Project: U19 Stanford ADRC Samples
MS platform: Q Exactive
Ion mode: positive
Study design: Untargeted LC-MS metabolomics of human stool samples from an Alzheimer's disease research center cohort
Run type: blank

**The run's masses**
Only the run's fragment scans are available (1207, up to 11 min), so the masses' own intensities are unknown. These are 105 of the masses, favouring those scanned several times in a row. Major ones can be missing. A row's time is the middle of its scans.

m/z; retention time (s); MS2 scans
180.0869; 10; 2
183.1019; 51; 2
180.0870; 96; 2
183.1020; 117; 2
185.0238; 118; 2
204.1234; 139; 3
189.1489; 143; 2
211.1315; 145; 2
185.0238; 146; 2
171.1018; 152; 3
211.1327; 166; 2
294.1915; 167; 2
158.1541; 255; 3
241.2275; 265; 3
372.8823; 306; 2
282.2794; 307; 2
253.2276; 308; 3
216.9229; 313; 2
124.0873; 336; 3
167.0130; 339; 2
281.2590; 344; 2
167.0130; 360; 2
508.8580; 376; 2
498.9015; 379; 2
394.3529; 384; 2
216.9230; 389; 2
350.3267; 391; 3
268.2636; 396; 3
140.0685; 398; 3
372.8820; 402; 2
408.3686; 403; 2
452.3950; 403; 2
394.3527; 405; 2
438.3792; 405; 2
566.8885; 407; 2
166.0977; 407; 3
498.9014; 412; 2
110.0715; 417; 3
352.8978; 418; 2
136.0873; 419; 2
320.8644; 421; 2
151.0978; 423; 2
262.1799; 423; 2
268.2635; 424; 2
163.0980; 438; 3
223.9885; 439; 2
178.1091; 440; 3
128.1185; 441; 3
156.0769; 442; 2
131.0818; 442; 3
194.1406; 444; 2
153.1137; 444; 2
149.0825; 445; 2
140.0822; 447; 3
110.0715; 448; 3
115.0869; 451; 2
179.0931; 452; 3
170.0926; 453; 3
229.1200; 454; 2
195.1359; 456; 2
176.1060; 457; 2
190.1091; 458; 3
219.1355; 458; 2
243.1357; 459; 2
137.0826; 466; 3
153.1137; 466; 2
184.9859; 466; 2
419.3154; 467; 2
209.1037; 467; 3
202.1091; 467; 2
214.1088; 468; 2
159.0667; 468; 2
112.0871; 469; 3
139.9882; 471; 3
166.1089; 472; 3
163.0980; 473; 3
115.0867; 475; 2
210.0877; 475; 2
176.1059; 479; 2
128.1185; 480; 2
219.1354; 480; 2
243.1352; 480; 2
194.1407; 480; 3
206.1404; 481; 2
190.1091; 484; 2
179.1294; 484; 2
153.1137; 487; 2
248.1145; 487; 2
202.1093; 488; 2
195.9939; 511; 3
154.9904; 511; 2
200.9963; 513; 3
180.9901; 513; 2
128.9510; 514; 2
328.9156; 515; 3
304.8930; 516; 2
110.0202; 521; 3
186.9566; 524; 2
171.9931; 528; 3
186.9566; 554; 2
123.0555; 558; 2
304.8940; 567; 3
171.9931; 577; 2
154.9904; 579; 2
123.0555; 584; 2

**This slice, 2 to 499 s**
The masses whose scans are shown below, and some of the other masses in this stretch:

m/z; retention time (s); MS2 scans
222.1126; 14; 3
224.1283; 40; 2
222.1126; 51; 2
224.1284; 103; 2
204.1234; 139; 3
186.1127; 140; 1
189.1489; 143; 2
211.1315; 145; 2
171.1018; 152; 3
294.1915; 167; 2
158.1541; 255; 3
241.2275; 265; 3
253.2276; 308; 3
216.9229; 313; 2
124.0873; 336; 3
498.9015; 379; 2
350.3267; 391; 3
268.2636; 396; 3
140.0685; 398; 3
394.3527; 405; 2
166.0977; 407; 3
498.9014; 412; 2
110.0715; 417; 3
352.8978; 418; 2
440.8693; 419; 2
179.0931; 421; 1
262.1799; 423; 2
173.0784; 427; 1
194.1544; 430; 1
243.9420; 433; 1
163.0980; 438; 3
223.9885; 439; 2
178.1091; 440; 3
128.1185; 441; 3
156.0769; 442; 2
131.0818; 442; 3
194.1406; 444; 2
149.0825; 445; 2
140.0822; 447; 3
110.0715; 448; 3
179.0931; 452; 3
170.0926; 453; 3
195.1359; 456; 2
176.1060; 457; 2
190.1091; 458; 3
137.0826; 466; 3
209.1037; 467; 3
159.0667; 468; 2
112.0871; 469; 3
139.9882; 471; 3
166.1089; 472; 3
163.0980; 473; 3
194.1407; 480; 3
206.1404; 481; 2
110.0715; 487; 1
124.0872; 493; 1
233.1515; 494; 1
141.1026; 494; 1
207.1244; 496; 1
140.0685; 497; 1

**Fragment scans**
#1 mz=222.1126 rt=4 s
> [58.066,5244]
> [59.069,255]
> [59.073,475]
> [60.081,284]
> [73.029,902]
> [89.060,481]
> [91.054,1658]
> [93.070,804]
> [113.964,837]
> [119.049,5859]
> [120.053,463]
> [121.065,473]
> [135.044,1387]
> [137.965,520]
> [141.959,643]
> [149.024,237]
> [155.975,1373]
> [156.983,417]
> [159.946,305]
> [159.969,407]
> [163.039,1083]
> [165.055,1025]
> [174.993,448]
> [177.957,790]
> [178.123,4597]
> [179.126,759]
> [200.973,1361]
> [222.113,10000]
Ion formula C12H16NO3+; adduct and structure open.
Annotated peaks:
58.066 C3H8N+
60.081 C3H10N+
73.029 C3H5O2+
91.054 C7H7+
93.070 C7H9+
119.049 C8H7O+
121.065 C8H9O+
135.044 C8H7O2+ (loss of C4H9NO)
149.024 C8H5O3+ (loss of C4H11N)
163.039 C9H7O3+ (loss of C3H9N)
165.055 C9H9O3+ (loss of C3H7N)
178.123 C11H16NO+ (loss of CO2)
222.113 C12H16NO3+ (precursor)

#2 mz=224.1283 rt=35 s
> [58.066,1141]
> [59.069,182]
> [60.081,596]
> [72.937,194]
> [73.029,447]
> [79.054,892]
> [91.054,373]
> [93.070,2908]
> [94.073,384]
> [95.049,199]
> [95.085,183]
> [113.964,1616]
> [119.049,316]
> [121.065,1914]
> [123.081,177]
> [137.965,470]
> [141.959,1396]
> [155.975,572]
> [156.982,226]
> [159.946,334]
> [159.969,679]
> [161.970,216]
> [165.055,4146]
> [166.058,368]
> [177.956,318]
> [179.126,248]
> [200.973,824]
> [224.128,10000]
Ion formula C12H18NO3+; adduct and structure open.
Annotated peaks:
58.066 C3H8N+
60.081 C3H10N+
73.029 C3H5O2+
79.054 C6H7+
91.054 C7H7+
93.070 C7H9+
95.049 C6H7O+
95.085 C7H11+
119.049 C8H7O+
121.065 C8H9O+
123.081 C8H11O+
165.055 C9H9O3+ (loss of C3H9N)
224.128 C12H18NO3+ (precursor)

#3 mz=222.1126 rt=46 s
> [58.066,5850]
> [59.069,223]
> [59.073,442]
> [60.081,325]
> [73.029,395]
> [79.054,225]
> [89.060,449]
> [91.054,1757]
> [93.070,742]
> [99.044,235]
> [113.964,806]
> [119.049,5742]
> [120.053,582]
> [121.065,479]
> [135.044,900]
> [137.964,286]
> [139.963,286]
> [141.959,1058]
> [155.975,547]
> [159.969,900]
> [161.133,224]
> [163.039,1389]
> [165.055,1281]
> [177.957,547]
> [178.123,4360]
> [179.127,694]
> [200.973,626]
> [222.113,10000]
Ion formula C12H16NO3+; adduct and structure open.
Annotated peaks:
58.066 C3H8N+
60.081 C3H10N+
73.029 C3H5O2+
91.054 C7H7+
93.070 C7H9+
99.044 C5H7O2+
119.049 C8H7O+
121.065 C8H9O+
135.044 C8H7O2+ (loss of C4H9NO)
163.039 C9H7O3+ (loss of C3H9N)
165.055 C9H9O3+ (loss of C3H7N)
178.123 C11H16NO+ (loss of CO2)
222.113 C12H16NO3+ (precursor)

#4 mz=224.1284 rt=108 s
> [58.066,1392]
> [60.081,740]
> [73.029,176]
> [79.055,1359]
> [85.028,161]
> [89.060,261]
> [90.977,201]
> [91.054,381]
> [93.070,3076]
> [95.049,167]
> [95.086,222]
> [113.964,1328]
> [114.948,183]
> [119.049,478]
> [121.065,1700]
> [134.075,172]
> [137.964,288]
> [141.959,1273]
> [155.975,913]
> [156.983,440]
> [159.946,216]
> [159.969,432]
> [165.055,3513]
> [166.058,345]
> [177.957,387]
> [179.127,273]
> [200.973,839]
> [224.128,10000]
Ion formula C12H18NO3+; adduct and structure open.
Annotated peaks:
58.066 C3H8N+
60.081 C3H10N+
73.029 C3H5O2+
79.055 C6H7+
85.028 C4H5O2+
91.054 C7H7+
93.070 C7H9+
95.049 C6H7O+
95.086 C7H11+
119.049 C8H7O+
121.065 C8H9O+
165.055 C9H9O3+ (loss of C3H9N)
224.128 C12H18NO3+ (precursor)

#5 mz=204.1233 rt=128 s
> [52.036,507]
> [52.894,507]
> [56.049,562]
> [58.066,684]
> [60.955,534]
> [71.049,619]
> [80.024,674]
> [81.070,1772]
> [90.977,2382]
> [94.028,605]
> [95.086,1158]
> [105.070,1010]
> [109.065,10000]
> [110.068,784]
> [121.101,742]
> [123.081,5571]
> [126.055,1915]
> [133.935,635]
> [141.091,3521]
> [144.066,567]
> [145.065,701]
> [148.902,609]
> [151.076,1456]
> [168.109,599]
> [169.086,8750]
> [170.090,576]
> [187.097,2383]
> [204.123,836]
Ion formula C9H18NO4+; adduct and structure open.
Annotated peaks:
71.049 C4H7O+
81.070 C6H9+
95.086 C7H11+
105.070 C8H9+
109.065 C7H9O+
123.081 C8H11O+
141.091 C8H13O2+ (loss of CH5NO2)
151.076 C9H11O2+ (loss of 2 H2O + NH3)
169.086 C9H13O3+ (loss of H2O + NH3)
187.097 C9H15O4+ (loss of NH3)
204.123 C9H18NO4+ (precursor)

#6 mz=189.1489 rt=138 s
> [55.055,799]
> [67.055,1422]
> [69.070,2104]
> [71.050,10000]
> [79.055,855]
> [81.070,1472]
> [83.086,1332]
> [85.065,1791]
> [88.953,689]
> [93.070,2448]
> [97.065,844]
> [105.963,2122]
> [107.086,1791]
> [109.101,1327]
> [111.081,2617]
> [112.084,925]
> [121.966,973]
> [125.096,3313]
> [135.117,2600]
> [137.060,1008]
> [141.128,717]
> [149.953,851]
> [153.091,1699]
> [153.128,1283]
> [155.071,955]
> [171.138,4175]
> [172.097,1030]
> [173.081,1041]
C10H21O3+; most likely C10H20O3 as [M+H]+. No structure assigned.
Annotated peaks:
55.055 C4H7+
67.055 C5H7+
69.070 C5H9+
71.050 C4H7O+
79.055 C6H7+
81.070 C6H9+
83.086 C6H11+
85.065 C5H9O+
93.070 C7H9+
97.065 C6H9O+
107.086 C8H11+
109.101 C8H13+
111.081 C7H11O+
125.096 C8H13O+
135.117 C10H15+ (loss of 3 H2O)
141.128 C9H17O+ (loss of CH4O2)
153.128 C10H17O+ (loss of 2 H2O)
171.138 C10H19O2+ (loss of H2O)
Chance of each structure for C10H20O3 [M+H]+:
0.06 10-Hydroxydecanoic acid, O=C(O)CCCCCCCCCO
0.04 2,6-Dimethyl-7-octene-2,3,6-triol, C=CC(C)(O)CCC(O)C(C)(C)O
0.90 none of these

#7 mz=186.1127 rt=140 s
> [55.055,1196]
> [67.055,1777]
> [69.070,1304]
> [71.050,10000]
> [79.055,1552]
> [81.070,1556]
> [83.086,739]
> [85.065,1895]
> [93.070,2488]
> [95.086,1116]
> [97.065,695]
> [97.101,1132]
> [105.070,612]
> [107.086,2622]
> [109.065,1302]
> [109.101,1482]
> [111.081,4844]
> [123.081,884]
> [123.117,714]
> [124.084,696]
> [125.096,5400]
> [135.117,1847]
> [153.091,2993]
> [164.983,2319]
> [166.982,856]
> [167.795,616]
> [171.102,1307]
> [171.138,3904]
Ion formula C9H16NO3+; adduct and structure open.
Annotated peaks:
55.055 C4H7+
67.055 C5H7+
69.070 C5H9+
71.050 C4H7O+
79.055 C6H7+
81.070 C6H9+
83.086 C6H11+
85.065 C5H9O+
93.070 C7H9+ (loss of C2H7NO3)
95.086 C7H11+ (loss of C2H5NO3)
97.065 C6H9O+ (loss of C3H7NO2)
97.101 C7H13+ (loss of C2H3NO3)
105.070 C8H9+
107.086 C8H11+ (loss of CH5NO3)
109.065 C7H9O+ (loss of C2H7NO2)
109.101 C8H13+ (loss of CH3NO3)
111.081 C7H11O+ (loss of C2H5NO2)
123.081 C8H11O+ (loss of CH5NO2)
125.096 C8H13O+ (loss of CH3NO2)

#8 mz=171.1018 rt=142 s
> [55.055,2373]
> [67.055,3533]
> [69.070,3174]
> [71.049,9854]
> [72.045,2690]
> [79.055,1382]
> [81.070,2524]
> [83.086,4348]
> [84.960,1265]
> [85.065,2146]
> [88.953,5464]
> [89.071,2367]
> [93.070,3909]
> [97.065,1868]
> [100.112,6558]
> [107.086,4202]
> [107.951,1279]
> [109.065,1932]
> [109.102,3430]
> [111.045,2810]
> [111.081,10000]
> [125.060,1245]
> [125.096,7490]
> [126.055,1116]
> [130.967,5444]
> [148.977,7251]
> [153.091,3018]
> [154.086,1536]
C9H15O3+; most likely C9H14O3 as [M+H]+. No structure assigned.
Annotated peaks:
55.055 C4H7+
67.055 C5H7+
69.070 C5H9+
71.049 C4H7O+
79.055 C6H7+ (loss of C3H8O3)
81.070 C6H9+ (loss of C3H6O3)
83.086 C6H11+ (loss of C3H4O3)
85.065 C5H9O+ (loss of C4H6O2)
93.070 C7H9+ (loss of C2H6O3)
97.065 C6H9O+ (loss of C3H6O2)
107.086 C8H11+ (loss of CH2O2 + H2O)
109.065 C7H9O+ (loss of C2H6O2)
109.102 C8H13+ (loss of CH2O3)
111.045 C6H7O2+ (loss of C3H8O)
111.081 C7H11O+ (loss of C2H4O2)
125.060 C7H9O2+ (loss of C2H6O)
125.096 C8H13O+ (loss of CH2O2)
153.091 C9H13O2+ (loss of H2O)

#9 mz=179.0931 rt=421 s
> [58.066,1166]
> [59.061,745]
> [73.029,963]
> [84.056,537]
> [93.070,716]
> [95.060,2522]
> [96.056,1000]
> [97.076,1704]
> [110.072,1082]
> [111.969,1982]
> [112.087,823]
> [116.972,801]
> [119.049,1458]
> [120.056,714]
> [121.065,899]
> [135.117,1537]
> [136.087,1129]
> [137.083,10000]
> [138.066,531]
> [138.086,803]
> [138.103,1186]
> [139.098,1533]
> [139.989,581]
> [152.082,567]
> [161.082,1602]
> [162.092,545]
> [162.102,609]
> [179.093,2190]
Ion formula probably C8H11N4O+.
Annotated peaks:
58.066 C3H8N+
59.061 C2H7N2+
84.056 C3H6N3+ (loss of C5H5NO)
95.060 C5H7N2+ (loss of C3H4N2O)
96.056 C4H6N3+ (loss of C4H5NO)
97.076 C5H9N2+ (loss of C3H2N2O)
110.072 C5H8N3+ (loss of C3H3NO)
112.087 C5H10N3+ (loss of C3HNO)
120.056 C6H6N3+ (loss of C2H5NO)
136.087 C7H10N3+ (loss of HNCO)
137.083 C6H9N4+ (loss of C2H2O)
138.066 C6H8N3O+ (loss of C2H3N)
152.082 C7H10N3O+ (loss of HCN)
161.082 C8H9N4+ (loss of H2O)
179.093 C8H11N4O+ (precursor)

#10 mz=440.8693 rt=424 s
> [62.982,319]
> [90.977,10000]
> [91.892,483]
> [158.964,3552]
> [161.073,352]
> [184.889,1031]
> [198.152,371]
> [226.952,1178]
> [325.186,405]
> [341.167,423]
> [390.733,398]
Likely inorganic or metal-containing ion.

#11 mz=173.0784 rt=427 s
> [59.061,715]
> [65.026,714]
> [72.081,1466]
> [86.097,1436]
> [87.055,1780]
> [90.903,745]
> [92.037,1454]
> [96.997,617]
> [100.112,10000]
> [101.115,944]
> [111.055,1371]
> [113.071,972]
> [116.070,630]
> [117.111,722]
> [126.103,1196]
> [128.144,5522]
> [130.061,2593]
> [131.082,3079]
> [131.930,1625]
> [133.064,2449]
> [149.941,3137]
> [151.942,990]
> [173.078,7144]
Low-mass fragments fit 131.082 C5H11N2O2+, 116.070 C5H10NO2+, 113.071 C5H9N2O+, 111.055 C5H7N2O+.

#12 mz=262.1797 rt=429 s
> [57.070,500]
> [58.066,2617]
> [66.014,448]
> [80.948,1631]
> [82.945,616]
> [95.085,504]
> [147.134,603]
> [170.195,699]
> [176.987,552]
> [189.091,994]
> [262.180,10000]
C16H24NO2+; most likely C16H23NO2 as [M+H]+. No structure assigned.
Annotated peaks:
57.070 C4H9+
58.066 C3H8N+
95.085 C7H11+
189.091 C12H13O2+ (loss of C4H11N)
262.180 C16H24NO2+ (precursor)

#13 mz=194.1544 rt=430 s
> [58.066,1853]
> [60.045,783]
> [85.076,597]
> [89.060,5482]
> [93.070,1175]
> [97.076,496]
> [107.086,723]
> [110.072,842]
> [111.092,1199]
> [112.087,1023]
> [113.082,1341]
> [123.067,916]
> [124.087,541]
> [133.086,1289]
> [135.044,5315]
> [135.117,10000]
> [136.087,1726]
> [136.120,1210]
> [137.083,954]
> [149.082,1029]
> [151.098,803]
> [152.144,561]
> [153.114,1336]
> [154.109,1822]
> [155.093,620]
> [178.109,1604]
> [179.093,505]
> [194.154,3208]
Ion formula probably C12H20NO+. A better scan would help confirm this.

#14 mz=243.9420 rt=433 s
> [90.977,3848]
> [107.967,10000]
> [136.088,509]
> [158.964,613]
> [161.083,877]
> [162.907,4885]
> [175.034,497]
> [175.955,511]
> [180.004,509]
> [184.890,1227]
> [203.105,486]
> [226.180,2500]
Likely inorganic or metal-containing ion.

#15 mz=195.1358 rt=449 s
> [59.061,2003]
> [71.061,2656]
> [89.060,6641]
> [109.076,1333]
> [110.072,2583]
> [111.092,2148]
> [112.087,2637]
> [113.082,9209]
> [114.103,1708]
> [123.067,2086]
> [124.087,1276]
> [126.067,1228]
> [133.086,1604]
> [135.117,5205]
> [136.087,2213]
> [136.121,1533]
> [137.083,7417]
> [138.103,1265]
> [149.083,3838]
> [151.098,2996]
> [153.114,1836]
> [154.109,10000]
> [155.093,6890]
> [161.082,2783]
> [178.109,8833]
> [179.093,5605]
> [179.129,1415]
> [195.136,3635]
Ion formula probably C8H15N6+.
Annotated peaks:
59.061 C2H7N2+
71.061 C3H7N2+
109.076 C6H9N2+ (loss of C2H6N4)
110.072 C5H8N3+ (loss of C3H7N3)
111.092 C6H11N2+ (loss of C2H4N4)
112.087 C5H10N3+ (loss of C3H5N3)
113.082 C4H9N4+ (loss of C4H6N2)
114.103 C5H12N3+ (loss of C3H3N3)
123.067 C5H7N4+ (loss of C3H8N2)
124.087 C6H10N3+ (loss of C2H5N3)
136.087 C7H10N3+ (loss of CH5N3)
137.083 C6H9N4+ (loss of C2H6N2)
138.103 C7H12N3+ (loss of CH3N3)
149.083 C7H9N4+ (loss of CH6N2)
151.098 C7H11N4+ (loss of CH4N2)
153.114 C7H13N4+ (loss of CH2N2)
154.109 C6H12N5+ (loss of C2H3N)
178.109 C8H12N5+ (loss of NH3)
195.136 C8H15N6+ (precursor)

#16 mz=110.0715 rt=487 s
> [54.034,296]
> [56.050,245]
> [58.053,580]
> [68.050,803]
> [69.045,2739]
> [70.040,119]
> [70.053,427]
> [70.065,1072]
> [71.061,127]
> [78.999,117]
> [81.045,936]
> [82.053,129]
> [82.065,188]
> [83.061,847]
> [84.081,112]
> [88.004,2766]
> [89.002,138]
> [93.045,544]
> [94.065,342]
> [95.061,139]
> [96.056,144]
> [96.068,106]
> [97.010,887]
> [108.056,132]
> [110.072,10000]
Ion formula C5H8N3+; adduct and structure open.
Annotated peaks:
54.034 C3H4N+ (loss of C2H4N2)
56.050 C3H6N+ (loss of C2H2N2)
68.050 C4H6N+ (loss of CH2N2)
69.045 C3H5N2+ (loss of C2H3N)
70.065 C4H8N+ (loss of CN2)
71.061 C3H7N2+ (loss of C2HN)
81.045 C4H5N2+ (loss of CH3N)
83.061 C4H7N2+ (loss of HCN)
93.045 C5H5N2+ (loss of NH3)
96.056 C4H6N3+ (loss of CH2)
110.072 C5H8N3+ (precursor)

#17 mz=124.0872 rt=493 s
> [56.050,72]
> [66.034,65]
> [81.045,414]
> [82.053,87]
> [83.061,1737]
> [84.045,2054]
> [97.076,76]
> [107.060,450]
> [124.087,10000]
Ion formula C6H10N3+; adduct and structure open.
Annotated peaks:
81.045 C4H5N2+ (loss of C2H5N)
83.061 C4H7N2+ (loss of C2H3N)
107.060 C6H7N2+ (loss of NH3)
124.087 C6H10N3+ (precursor)

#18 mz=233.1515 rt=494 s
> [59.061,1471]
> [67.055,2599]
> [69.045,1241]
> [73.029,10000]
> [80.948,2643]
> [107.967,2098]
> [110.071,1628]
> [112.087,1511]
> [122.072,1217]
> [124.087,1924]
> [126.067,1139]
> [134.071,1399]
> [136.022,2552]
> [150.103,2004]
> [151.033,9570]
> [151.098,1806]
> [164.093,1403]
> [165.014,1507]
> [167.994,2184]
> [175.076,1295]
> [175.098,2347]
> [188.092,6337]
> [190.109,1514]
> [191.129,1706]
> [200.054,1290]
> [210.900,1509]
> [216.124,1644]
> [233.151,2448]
Ion formula probably C13H22NaO2+. Another ion of the same compound would help confirm this.

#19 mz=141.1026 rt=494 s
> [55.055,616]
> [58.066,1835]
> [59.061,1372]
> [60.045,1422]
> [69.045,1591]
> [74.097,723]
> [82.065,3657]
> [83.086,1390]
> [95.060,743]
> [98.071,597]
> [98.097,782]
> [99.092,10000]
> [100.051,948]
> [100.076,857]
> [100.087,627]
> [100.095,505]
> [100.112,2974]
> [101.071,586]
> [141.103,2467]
C7H13N2O+; most likely C7H12N2O as [M+H]+. No structure assigned.
Annotated peaks:
55.055 C4H7+ (loss of C3H6N2O)
58.066 C3H8N+ (loss of C4H5NO)
59.061 C2H7N2+ (loss of C5H6O)
60.045 C2H6NO+ (loss of C5H7N)
69.045 C3H5N2+ (loss of C4H8O)
74.097 C4H12N+ (loss of C3HNO)
82.065 C5H8N+ (loss of C2H5NO)
83.086 C6H11+ (loss of CH2N2O)
95.060 C5H7N2+ (loss of C2H6O)
98.097 C6H12N+ (loss of HNCO)
99.092 C5H11N2+ (loss of C2H2O)
100.076 C5H10NO+ (loss of C2H3N)
101.071 C4H9N2O+ (loss of C3H4)
141.103 C7H13N2O+ (precursor)

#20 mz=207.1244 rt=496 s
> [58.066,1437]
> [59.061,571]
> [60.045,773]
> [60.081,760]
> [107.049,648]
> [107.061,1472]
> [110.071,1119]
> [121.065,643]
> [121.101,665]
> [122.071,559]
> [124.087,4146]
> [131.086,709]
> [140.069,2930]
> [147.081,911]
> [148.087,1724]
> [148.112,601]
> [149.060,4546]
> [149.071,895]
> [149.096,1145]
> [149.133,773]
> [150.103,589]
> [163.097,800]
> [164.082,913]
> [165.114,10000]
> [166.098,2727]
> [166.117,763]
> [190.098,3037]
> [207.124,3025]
Ion formula probably C10H15N4O+.
Annotated peaks:
58.066 C3H8N+
59.061 C2H7N2+
60.045 C2H6NO+
60.081 C3H10N+
107.049 C7H7O+
107.061 C6H7N2+
110.071 C5H8N3+ (loss of C5H7NO)
121.065 C8H9O+ (loss of C2H6N4)
122.071 C6H8N3+ (loss of C4H7NO)
124.087 C6H10N3+ (loss of C4H5NO)
140.069 C5H8N4O+•
148.087 C8H10N3+ (loss of C2H5NO)
149.071 C8H9N2O+ (loss of C2H6N2)
150.103 C8H12N3+ (loss of C2H3NO)
163.097 C8H11N4+ (loss of C2H4O)
164.082 C8H10N3O+ (loss of C2H5N)
165.114 C8H13N4+ (loss of C2H2O)
166.098 C8H12N3O+ (loss of C2H3N)
190.098 C10H12N3O+ (loss of NH3)
207.124 C10H15N4O+ (precursor)

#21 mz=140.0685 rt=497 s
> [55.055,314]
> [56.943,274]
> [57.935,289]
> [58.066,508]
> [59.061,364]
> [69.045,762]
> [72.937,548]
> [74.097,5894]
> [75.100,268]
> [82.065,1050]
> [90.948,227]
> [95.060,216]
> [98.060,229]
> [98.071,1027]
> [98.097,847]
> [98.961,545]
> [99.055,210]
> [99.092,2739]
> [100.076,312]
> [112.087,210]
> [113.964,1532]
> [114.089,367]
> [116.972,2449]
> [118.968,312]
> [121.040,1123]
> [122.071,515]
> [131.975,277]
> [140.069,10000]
Ion formula C5H11NNaO2+; adduct and structure open. Another ion of the same compound would help confirm this. Much of the strong signal is not assigned to this ion.

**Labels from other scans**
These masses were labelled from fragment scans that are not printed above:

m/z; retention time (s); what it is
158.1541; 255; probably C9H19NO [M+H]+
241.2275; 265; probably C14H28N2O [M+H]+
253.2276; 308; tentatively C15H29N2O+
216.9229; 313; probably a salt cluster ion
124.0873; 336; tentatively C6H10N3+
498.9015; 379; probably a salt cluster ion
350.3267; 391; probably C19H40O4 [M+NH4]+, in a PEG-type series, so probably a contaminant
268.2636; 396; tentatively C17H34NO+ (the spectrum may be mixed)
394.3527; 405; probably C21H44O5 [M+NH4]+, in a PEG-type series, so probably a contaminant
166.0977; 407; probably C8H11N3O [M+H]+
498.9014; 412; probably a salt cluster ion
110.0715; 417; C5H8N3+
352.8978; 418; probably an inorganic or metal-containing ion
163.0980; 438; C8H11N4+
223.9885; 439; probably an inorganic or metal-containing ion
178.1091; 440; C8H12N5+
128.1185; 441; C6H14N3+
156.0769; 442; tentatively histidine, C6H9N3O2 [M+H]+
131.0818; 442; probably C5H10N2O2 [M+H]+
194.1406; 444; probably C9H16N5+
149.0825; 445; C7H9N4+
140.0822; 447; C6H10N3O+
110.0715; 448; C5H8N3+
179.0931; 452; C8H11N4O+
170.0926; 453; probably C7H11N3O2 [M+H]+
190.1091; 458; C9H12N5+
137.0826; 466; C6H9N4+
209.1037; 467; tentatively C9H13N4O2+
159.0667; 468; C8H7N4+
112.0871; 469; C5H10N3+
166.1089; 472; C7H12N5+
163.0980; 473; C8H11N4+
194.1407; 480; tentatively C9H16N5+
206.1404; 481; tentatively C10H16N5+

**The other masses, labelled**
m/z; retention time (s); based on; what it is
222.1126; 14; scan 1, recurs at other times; C12H16NO3+ (perhaps background, or a peak's tail)
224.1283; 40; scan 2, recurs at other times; C12H18NO3+ (perhaps background, or a peak's tail)
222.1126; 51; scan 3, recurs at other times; C12H16NO3+ (perhaps background, or a peak's tail)
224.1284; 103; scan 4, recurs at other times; C12H18NO3+ (perhaps background, or a peak's tail)
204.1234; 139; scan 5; C9H18NO4+
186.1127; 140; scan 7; C9H16NO3+
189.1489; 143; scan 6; probably C10H20O3 [M+H]+
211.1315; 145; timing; probably [M+Na]+ of the molecule that gives 189.1489 (C10H20O3)
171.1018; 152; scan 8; probably C9H14O3 [M+H]+
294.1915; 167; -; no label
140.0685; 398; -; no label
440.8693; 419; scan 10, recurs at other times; probably an inorganic or metal-containing ion (perhaps background, or a peak's tail)
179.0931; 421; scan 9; tentatively C8H11N4O+
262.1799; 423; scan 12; probably C16H23NO2 [M+H]+
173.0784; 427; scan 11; no label
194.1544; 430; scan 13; tentatively C12H20NO+
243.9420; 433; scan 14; probably an inorganic or metal-containing ion
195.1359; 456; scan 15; tentatively C8H15N6+
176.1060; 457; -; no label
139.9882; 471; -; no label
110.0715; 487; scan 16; C5H8N3+
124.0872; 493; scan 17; C6H10N3+
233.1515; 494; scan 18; tentatively C13H22NaO2+
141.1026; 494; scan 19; probably C7H12N2O [M+H]+
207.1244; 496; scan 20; tentatively C10H15N4O+
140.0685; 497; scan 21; probably C5H11NNaO2+ (the spectrum may be mixed)

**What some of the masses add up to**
- At 143 s, 2 masses probably come from one molecule, C10H20O3: 189.1489 [M+H]+ and 211.1315 [M+Na]+.